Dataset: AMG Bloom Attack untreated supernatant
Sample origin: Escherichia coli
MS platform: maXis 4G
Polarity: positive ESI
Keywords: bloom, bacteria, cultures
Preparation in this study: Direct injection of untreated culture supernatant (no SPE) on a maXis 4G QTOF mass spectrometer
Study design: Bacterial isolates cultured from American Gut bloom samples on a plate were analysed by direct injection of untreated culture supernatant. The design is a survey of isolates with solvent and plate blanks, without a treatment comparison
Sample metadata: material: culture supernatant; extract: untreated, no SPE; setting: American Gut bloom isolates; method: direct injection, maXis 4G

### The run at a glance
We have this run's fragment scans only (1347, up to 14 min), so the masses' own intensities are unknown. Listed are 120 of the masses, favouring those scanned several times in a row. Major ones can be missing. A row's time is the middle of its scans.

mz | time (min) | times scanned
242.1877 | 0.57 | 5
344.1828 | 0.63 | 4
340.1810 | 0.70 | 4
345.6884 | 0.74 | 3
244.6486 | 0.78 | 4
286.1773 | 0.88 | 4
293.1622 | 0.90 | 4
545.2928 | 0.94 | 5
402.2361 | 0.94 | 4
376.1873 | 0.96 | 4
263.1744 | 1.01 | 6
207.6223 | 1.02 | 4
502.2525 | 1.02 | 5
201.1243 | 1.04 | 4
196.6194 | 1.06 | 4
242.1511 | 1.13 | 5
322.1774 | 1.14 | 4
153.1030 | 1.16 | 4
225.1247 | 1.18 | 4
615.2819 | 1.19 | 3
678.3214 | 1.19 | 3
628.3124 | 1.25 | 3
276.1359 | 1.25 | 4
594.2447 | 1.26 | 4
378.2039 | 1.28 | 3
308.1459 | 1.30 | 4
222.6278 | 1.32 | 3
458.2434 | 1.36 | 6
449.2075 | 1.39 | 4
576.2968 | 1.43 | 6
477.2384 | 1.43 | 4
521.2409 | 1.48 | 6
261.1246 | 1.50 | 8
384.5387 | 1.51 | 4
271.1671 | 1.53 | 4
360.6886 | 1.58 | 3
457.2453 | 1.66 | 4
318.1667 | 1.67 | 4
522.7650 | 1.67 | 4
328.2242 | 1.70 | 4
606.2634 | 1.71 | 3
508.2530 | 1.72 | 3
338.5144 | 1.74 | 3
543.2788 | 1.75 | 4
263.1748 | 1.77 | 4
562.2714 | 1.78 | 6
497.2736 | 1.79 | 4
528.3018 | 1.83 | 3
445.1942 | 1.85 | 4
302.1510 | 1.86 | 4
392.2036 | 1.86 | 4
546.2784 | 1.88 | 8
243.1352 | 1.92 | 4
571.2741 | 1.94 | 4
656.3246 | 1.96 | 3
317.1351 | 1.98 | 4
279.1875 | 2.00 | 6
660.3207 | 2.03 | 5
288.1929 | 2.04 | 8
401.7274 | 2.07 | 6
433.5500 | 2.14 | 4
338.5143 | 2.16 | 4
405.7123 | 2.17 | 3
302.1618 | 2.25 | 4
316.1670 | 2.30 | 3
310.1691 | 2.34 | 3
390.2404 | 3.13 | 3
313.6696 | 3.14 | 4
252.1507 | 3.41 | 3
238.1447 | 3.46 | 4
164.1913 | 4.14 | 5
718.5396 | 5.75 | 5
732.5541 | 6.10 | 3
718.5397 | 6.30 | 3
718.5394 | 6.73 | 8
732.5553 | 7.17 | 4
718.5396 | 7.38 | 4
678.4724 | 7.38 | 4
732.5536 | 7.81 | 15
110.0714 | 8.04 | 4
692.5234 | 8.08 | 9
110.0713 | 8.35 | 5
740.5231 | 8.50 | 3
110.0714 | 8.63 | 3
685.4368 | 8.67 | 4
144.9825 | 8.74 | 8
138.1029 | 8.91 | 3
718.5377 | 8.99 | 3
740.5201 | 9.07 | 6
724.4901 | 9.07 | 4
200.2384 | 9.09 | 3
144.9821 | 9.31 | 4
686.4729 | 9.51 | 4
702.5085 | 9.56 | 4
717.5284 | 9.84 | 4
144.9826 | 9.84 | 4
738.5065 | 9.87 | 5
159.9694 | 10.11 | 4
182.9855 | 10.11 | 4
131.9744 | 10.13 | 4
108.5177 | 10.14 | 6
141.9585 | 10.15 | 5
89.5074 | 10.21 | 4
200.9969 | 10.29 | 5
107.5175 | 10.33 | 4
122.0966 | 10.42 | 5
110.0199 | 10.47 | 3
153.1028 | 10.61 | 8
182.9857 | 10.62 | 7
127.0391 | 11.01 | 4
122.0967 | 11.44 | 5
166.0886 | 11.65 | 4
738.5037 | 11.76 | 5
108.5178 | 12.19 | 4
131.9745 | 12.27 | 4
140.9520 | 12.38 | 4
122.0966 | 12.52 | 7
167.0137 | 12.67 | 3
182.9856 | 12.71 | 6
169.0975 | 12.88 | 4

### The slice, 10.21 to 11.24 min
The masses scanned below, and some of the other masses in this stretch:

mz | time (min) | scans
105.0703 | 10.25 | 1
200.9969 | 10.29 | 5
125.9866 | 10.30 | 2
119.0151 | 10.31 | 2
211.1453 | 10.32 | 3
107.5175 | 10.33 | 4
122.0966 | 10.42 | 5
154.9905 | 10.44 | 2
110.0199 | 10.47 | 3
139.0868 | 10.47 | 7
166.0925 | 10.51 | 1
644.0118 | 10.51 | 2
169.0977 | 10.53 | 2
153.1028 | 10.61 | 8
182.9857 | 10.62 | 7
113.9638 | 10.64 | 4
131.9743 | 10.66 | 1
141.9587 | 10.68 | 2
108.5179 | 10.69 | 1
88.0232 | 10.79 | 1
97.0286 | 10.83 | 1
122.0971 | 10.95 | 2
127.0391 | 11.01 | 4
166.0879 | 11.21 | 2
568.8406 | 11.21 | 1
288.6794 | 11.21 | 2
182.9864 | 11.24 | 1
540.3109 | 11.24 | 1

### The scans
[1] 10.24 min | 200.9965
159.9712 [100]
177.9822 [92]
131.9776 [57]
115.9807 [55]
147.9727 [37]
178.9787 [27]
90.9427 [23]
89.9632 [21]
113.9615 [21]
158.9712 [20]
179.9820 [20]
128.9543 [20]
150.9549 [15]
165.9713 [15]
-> Likely inorganic or metal-containing ion. A better scan would help confirm this. Confidence 0.78.

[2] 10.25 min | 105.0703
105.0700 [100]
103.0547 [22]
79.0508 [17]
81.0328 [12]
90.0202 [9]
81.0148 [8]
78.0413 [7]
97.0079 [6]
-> The ion is C8H9+.

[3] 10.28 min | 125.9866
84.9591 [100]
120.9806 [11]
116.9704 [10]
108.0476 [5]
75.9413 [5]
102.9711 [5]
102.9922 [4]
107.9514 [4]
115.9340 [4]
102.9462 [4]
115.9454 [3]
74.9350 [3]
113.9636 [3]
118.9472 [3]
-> Likely inorganic or metal-containing ion. Confidence 0.80.

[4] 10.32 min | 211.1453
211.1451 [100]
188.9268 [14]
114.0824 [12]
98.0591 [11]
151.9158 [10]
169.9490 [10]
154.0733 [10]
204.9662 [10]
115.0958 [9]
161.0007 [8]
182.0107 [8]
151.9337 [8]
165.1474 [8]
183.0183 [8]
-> The ion is C11H19N2O2+. A better scan would help confirm this.

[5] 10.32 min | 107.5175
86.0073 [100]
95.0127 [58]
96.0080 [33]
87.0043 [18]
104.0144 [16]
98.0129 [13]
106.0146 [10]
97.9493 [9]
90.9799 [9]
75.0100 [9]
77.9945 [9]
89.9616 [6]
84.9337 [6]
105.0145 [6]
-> No formula scored well. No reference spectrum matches.

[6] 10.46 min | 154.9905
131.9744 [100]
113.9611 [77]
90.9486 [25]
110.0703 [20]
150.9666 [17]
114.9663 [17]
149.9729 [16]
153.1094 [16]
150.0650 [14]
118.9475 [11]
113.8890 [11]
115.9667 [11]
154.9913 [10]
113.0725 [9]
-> Likely inorganic or metal-containing ion. A better scan would help confirm this. Confidence 0.78.

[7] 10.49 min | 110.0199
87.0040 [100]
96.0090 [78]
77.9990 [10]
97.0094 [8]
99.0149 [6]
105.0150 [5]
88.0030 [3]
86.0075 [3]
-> Likely inorganic or metal-containing ion. Confidence 0.81.

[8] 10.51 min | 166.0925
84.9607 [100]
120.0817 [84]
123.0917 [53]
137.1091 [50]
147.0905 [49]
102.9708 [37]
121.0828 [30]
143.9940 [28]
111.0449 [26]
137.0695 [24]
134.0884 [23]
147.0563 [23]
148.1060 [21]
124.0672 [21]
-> No formula scored well. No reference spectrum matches.

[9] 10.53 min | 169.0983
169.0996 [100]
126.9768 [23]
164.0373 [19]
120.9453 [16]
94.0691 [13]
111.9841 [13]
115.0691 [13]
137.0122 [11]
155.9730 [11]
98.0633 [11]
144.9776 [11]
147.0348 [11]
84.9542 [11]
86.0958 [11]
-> Low-mass fragments fit 86.0958 C5H12N+. Commonly read as 86.0958 (leucine or isoleucine immonium), though other structures fit. No formula scored well. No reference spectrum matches.

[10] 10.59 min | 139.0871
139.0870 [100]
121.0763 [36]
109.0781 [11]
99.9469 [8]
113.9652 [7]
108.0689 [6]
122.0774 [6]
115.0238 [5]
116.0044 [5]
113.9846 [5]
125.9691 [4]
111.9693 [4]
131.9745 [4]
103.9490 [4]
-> Likely formula C7H10N2O ([M+H]+, ion C7H11N2O+).

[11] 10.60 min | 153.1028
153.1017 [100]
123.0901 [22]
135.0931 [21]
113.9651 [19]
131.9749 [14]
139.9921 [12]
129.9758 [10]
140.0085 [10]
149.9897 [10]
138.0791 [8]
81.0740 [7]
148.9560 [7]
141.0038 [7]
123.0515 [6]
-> The ion is C8H13N2O+.

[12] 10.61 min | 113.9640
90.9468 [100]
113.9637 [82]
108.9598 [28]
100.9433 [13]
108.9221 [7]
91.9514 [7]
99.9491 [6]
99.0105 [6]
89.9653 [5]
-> Likely inorganic or metal-containing ion. Confidence 0.80.

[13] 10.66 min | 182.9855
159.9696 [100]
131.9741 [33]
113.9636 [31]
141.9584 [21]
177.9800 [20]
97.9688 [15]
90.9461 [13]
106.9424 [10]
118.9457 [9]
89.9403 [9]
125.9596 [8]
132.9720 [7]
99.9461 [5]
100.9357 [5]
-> Likely inorganic or metal-containing ion. Confidence 0.80.

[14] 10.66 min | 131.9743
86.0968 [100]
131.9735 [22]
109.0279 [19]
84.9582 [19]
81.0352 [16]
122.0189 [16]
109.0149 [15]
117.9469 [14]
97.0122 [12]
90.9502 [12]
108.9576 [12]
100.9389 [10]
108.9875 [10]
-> Likely iron adduct ion: FeC2H6NO2+. A better scan would help confirm this. Confidence 0.93.

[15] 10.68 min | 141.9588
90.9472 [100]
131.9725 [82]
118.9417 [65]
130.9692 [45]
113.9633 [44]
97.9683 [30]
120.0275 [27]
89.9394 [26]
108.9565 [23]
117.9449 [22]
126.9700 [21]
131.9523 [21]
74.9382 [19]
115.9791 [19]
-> Likely inorganic or metal-containing ion. Confidence 0.80.

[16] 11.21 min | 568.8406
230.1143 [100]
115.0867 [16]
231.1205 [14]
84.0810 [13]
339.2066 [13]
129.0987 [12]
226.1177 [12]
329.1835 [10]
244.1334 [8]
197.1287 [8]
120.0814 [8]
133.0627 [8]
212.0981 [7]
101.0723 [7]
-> Low-mass fragments fit 120.0814 C8H10N+, 115.0867 C5H11N2O+, 84.0810 C5H10N+. No formula scored well. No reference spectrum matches.

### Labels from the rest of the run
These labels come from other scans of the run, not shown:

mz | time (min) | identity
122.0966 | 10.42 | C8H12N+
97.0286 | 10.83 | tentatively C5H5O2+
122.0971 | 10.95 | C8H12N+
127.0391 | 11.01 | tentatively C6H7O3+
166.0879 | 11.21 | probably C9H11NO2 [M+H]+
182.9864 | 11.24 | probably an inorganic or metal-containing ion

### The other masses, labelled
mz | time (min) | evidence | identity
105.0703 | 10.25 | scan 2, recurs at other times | probably C8H9+ (perhaps background, or a peak's tail)
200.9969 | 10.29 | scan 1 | probably an inorganic or metal-containing ion
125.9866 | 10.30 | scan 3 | probably an inorganic or metal-containing ion
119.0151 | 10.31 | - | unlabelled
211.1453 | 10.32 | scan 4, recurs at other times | probably C11H19N2O2+ (perhaps background, or a peak's tail)
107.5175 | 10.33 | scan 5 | unlabelled
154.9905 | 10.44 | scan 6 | probably an inorganic or metal-containing ion
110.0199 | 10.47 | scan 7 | probably an inorganic or metal-containing ion
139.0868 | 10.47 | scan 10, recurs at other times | probably C7H10N2O [M+H]+ (perhaps background, or a peak's tail)
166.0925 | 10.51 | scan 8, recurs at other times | unlabelled (perhaps background, or a peak's tail)
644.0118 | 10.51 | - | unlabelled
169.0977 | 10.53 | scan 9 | unlabelled
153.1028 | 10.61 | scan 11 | probably C8H13N2O+
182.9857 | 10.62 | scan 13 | probably an inorganic or metal-containing ion
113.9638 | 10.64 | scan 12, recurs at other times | probably an inorganic or metal-containing ion (perhaps background, or a peak's tail)
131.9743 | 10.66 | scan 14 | probably an iron adduct ion
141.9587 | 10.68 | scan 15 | probably an inorganic or metal-containing ion
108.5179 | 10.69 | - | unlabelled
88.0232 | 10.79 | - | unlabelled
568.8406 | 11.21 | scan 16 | unlabelled
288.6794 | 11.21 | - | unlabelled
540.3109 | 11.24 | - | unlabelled